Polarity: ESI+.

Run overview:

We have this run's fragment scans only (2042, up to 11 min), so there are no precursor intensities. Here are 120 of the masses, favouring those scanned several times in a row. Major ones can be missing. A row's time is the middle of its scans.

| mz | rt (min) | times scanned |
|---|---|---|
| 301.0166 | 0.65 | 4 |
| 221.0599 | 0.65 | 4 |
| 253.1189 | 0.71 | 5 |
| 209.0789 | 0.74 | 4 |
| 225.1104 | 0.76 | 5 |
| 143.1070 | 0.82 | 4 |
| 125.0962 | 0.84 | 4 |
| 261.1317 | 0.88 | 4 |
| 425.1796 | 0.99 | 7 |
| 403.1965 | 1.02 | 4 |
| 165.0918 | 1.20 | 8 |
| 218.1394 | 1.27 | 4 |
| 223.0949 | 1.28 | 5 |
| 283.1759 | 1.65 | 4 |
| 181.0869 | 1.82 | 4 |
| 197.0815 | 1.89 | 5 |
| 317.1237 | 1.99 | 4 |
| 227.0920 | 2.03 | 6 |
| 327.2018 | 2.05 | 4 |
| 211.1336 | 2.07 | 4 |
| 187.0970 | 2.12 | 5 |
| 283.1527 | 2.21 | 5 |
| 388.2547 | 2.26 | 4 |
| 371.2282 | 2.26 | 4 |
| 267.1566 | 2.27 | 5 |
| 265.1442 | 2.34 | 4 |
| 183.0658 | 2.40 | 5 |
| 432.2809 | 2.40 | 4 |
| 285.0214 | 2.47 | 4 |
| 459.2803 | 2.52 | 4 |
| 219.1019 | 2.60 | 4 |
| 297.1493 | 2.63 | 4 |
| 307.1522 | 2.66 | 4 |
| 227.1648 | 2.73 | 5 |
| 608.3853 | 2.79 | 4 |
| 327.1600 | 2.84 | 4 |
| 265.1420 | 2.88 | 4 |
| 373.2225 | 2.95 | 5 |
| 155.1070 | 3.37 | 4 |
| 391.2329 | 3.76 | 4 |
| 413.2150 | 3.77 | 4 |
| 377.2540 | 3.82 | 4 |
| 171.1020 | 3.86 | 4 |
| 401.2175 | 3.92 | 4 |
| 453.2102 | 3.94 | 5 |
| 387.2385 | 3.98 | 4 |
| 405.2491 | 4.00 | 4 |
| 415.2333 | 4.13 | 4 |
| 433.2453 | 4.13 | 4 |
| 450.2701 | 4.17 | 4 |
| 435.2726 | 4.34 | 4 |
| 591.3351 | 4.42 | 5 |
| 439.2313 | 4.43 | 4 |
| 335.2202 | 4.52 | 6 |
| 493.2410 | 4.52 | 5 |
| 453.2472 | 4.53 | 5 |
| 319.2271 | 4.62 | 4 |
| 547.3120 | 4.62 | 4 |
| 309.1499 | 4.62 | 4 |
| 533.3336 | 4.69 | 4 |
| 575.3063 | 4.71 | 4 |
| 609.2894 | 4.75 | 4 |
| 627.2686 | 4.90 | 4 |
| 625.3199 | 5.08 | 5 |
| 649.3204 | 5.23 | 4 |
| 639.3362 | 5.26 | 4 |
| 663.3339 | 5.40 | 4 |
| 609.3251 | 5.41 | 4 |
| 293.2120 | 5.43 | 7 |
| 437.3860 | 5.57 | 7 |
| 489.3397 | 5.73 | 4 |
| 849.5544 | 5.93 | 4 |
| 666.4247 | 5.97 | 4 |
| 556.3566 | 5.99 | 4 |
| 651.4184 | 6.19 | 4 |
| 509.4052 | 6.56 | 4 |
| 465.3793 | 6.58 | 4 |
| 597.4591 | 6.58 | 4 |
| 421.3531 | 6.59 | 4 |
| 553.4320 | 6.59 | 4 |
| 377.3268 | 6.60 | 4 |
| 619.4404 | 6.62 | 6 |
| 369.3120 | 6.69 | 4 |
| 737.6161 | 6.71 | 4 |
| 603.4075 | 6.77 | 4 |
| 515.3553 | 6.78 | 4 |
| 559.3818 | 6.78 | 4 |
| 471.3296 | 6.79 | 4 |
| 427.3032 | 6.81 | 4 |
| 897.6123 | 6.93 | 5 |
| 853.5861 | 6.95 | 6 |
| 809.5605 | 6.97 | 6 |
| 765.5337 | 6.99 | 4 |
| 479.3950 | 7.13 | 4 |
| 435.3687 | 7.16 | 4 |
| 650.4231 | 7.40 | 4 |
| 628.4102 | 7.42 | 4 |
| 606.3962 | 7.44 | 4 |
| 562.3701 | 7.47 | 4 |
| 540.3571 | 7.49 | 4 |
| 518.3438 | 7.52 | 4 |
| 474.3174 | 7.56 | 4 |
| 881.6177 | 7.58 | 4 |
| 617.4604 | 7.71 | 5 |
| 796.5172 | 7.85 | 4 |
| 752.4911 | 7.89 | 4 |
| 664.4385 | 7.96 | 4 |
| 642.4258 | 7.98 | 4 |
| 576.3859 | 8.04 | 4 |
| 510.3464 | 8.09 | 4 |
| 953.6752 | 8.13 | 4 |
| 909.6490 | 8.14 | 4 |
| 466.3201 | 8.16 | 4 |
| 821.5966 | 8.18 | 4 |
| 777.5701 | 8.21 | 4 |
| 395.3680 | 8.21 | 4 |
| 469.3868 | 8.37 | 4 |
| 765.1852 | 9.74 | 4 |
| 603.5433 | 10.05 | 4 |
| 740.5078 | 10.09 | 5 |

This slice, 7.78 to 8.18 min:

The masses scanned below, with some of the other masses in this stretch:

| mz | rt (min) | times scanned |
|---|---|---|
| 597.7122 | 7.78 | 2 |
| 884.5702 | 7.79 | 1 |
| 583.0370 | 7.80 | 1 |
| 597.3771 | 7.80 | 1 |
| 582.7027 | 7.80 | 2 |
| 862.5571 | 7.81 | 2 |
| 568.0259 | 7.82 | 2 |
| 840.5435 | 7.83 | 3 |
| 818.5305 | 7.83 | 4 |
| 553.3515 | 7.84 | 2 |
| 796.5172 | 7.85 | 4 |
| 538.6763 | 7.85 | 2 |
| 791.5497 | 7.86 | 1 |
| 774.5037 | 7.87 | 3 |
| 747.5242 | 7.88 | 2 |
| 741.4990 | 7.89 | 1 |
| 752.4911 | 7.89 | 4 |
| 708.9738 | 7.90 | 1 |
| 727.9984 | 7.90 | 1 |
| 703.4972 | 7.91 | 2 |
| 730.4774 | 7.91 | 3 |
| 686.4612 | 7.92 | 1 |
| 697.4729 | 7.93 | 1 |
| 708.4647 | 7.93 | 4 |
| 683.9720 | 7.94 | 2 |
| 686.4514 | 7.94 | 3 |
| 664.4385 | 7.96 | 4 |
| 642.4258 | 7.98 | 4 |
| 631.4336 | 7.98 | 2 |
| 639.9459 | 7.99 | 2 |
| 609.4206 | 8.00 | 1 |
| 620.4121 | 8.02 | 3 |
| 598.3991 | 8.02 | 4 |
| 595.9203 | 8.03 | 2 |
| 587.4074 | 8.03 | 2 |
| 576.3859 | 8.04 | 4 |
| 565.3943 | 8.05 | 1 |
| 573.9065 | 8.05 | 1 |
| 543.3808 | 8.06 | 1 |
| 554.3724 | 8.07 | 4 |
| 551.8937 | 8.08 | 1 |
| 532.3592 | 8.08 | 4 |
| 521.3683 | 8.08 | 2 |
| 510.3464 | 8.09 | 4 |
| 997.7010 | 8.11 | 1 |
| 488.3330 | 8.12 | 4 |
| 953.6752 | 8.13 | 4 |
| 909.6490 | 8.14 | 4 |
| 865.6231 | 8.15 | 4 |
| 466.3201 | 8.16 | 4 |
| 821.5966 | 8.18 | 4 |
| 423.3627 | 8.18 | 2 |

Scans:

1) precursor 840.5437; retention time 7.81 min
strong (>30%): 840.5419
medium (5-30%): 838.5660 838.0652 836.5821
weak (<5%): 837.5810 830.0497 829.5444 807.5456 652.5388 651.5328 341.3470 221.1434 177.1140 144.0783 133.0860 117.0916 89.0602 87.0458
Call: By mass alone: 117.0916 C6H13O2+, 89.0602 C4H9O2+.

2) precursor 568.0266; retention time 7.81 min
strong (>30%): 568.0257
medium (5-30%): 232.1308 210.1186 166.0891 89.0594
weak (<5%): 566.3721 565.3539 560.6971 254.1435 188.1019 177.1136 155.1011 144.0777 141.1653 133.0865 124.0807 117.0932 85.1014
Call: By mass alone: 133.0865 C6H13O3+, 89.0594 C4H9O2+, 85.1014 C6H13+.

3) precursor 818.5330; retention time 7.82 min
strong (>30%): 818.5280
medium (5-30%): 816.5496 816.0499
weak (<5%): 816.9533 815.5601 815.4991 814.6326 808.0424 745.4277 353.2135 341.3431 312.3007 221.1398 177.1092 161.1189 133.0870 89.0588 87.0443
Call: By mass alone: 133.0870 C6H13O3+, 87.0443 C4H7O2+.

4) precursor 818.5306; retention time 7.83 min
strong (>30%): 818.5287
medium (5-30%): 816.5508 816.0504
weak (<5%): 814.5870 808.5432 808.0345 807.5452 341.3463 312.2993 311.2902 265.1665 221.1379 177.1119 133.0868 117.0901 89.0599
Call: By mass alone: 133.0868 C6H13O3+, 89.0599 C4H9O2+.

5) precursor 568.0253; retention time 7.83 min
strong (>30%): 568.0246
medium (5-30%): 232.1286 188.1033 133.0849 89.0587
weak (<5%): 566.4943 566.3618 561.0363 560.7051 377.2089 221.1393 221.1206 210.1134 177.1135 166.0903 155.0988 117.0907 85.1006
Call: By mass alone: 85.1006 C6H13+.

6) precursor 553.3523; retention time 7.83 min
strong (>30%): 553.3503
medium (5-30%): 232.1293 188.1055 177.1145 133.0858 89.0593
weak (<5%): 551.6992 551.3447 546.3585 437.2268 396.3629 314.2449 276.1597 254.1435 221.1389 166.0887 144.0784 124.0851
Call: Ion formula probably C32H50NaO6+. A better scan would help confirm this.

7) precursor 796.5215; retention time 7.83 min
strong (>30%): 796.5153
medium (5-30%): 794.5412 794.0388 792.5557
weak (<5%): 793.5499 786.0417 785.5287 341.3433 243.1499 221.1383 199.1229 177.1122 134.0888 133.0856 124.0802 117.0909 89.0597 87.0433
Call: By mass alone: 89.0597 C4H9O2+.

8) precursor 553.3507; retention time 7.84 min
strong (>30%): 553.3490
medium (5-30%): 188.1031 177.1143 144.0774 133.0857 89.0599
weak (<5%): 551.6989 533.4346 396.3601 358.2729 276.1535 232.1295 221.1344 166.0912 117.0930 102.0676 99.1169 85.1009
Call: Ion formula probably C32H50NaO6+. A better scan would help confirm this.

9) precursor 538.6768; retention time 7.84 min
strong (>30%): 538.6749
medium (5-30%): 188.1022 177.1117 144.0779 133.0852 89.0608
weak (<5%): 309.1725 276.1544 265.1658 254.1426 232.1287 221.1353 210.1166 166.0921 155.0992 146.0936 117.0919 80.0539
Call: By mass alone: 117.0919 C6H13O2+.

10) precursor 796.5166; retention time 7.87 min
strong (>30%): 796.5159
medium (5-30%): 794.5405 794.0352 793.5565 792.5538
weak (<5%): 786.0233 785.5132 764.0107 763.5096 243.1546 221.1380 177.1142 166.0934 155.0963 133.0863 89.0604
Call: By mass alone: 133.0863 C6H13O3+, 89.0604 C4H9O2+.

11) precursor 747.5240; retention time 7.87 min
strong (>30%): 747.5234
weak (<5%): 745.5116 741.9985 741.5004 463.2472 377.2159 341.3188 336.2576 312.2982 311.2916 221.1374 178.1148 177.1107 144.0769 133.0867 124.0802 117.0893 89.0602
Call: Ion formula probably C38H76NaO12+. A better scan would help confirm this.

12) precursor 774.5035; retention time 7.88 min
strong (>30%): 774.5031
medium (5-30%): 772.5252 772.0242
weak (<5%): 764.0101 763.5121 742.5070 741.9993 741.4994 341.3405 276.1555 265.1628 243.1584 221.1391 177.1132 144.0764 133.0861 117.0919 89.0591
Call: By mass alone: 144.0764 C5H10N3O2+, 133.0861 C6H13O3+, 117.0919 C6H13O2+.

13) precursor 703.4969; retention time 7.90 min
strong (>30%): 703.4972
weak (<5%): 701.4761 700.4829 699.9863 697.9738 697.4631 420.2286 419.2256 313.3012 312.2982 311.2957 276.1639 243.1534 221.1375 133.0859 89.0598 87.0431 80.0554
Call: C36H72NaO11+; most likely C36H72O11 as [M+Na]+. No structure assigned.

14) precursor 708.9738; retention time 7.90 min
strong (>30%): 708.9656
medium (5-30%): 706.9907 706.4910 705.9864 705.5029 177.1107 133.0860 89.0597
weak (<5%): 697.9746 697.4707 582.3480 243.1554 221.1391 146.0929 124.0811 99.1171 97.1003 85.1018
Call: By mass alone: 146.0929 C5H12N3O2+, 99.1171 C7H15+, 89.0597 C4H9O2+, 85.1018 C6H13+.

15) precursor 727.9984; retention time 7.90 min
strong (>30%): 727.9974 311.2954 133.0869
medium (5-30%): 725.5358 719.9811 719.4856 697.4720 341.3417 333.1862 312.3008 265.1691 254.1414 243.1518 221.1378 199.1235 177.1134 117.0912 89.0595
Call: By mass alone: 133.0869 C6H13O3+, 117.0912 C6H13O2+, 89.0595 C4H9O2+.

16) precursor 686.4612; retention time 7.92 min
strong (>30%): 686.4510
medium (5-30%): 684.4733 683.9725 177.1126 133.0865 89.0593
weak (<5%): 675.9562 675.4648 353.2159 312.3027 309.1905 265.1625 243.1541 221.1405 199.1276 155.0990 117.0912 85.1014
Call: By mass alone: 133.0865 C6H13O3+, 117.0912 C6H13O2+, 89.0593 C4H9O2+, 85.1014 C6H13+.

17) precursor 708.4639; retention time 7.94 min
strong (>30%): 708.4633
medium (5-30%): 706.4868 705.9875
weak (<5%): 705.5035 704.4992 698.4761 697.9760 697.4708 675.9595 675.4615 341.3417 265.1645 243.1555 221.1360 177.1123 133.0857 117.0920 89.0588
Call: By mass alone: 117.0920 C6H13O2+.

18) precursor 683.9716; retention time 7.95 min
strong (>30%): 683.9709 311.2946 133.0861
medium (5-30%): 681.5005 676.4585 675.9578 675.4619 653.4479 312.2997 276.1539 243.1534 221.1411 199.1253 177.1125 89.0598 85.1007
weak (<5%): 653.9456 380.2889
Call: By mass alone: 133.0861 C6H13O3+, 89.0598 C4H9O2+, 85.1007 C6H13+.

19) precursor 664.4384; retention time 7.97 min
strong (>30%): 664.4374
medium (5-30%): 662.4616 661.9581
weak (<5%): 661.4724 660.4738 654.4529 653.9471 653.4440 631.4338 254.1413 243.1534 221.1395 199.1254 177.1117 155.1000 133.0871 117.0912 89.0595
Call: By mass alone: 117.0912 C6H13O2+, 89.0595 C4H9O2+.

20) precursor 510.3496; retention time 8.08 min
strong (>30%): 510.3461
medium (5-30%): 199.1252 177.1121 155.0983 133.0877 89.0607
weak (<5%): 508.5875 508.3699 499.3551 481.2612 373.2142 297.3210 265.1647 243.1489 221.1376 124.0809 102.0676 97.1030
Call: Ion formula probably C25H54NO5P2+. A better scan would help confirm this.

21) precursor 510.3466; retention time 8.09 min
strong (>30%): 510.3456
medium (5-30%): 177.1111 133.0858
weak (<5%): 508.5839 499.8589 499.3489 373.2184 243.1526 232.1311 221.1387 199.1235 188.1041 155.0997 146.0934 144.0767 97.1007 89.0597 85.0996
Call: Ion formula probably C25H54NO5P2+. A better scan would help confirm this.

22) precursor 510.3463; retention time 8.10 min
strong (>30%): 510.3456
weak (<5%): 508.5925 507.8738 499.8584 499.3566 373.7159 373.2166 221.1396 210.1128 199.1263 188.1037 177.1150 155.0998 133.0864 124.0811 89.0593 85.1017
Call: Ion formula probably C25H54NO5P2+. A better scan would help confirm this.

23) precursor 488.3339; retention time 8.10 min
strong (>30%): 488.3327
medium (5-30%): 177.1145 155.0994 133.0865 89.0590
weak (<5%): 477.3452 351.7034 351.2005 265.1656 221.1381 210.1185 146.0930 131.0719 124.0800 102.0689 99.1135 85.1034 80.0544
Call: By mass alone: 146.0930 C5H12N3O2+, 133.0865 C6H13O3+.

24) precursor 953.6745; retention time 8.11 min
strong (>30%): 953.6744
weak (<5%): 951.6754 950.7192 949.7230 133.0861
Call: Ion formula probably C48H98NaO16+. This ion alone may not settle the call.

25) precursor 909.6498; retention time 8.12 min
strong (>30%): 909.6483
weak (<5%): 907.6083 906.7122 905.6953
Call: Ion formula probably C46H94NaO15+. This ion alone may not settle the call.

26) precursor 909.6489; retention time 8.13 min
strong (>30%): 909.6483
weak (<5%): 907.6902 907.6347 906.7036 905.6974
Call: Ion formula probably C46H94NaO15+. This ion alone may not settle the call.

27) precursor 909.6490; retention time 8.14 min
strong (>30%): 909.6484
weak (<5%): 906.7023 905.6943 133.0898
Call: Ion formula probably C46H94NaO15+. This ion alone may not settle the call.

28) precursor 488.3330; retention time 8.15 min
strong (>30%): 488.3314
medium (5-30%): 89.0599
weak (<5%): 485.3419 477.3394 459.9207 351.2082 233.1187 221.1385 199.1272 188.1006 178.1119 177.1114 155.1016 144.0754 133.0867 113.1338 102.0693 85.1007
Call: By mass alone: 133.0867 C6H13O3+, 89.0599 C4H9O2+, 85.1007 C6H13+.

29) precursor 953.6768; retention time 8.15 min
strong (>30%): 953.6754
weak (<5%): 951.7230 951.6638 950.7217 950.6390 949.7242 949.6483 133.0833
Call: Ion formula probably C48H98NaO16+. This ion alone may not settle the call.

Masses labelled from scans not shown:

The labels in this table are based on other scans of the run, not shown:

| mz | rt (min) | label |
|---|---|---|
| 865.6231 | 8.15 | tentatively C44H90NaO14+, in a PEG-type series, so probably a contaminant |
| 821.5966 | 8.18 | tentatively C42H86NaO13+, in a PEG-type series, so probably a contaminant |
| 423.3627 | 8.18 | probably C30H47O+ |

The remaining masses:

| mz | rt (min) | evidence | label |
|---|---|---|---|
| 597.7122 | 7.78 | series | probably an ethoxylated polymer, one of a series with steps of C2H4O |
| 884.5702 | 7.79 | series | probably an ethoxylated polymer, one of a series with steps of C2H4O |
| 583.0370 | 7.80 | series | probably an ethoxylated polymer, one of a series with steps of C2H4O |
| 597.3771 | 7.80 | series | probably an ethoxylated polymer, one of a series with steps of C2H4O |
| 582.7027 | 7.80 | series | probably an ethoxylated polymer, one of a series with steps of C2H4O |
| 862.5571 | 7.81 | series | probably an ethoxylated polymer, one of a series with steps of C2H4O |
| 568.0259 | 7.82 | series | probably an ethoxylated polymer, one of a series with steps of C2H4O |
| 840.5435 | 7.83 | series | probably an ethoxylated polymer, one of a series with steps of C2H4O |
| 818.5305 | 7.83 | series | probably an ethoxylated polymer, one of a series with steps of C2H4O |
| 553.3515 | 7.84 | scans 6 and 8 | tentatively C32H50NaO6+, in a PEG-type series, so probably a contaminant |
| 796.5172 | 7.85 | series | probably an ethoxylated polymer, one of a series with steps of C2H4O |
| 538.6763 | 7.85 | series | probably an ethoxylated polymer, one of a series with steps of C2H4O |
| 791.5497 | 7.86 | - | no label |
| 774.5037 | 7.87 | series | probably an ethoxylated polymer, one of a series with steps of C2H4O |
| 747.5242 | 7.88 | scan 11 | tentatively C38H76NaO12+ |
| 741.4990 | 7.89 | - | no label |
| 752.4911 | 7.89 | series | probably an ethoxylated polymer, one of a series with steps of C2H4O |
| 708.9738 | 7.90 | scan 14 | no label |
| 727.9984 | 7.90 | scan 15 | no label |
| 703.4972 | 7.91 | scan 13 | probably C36H72O11 [M+Na]+ |
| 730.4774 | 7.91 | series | probably an ethoxylated polymer, one of a series with steps of C2H4O |
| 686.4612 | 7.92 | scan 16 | no label |
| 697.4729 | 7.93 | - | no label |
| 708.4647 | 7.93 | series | probably an ethoxylated polymer, one of a series with steps of C2H4O |
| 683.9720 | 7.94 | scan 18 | no label |
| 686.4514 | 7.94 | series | probably an ethoxylated polymer, one of a series with steps of C2H4O |
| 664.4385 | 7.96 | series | probably an ethoxylated polymer, one of a series with steps of C2H4O |
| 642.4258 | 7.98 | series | probably an ethoxylated polymer, one of a series with steps of C2H4O |
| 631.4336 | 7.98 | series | probably an ethoxylated polymer, one of a series with steps of C2H4O |
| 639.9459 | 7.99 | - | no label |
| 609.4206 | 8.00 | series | probably an ethoxylated polymer, one of a series with steps of C2H4O |
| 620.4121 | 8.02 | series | probably an ethoxylated polymer, one of a series with steps of C2H4O |
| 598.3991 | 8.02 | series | probably an ethoxylated polymer, one of a series with steps of C2H4O |
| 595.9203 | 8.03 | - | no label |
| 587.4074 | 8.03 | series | probably an ethoxylated polymer, one of a series with steps of C2H4O |
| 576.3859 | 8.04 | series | probably an ethoxylated polymer, one of a series with steps of C2H4O |
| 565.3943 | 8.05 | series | probably an ethoxylated polymer, one of a series with steps of C2H4O |
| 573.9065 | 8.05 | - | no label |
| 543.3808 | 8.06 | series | probably an ethoxylated polymer, one of a series with steps of C2H4O |
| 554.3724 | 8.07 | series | probably an ethoxylated polymer, one of a series with steps of C2H4O |
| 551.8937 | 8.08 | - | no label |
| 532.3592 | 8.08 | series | probably an ethoxylated polymer, one of a series with steps of C2H4O |
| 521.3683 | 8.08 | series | probably an ethoxylated polymer, one of a series with steps of C2H4O |
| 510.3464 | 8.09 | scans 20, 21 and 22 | tentatively C25H54NO5P2+, in a PEG-type series, so probably a contaminant |
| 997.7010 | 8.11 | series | probably an ethoxylated polymer, one of a series with steps of C2H4O |
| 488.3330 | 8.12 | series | probably an ethoxylated polymer, one of a series with steps of C2H4O |
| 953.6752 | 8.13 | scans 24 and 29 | tentatively C48H98NaO16+, in a PEG-type series, so probably a contaminant |
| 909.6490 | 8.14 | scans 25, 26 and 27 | tentatively C46H94NaO15+, in a PEG-type series, so probably a contaminant |
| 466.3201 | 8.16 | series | probably an ethoxylated polymer, one of a series with steps of C2H4O |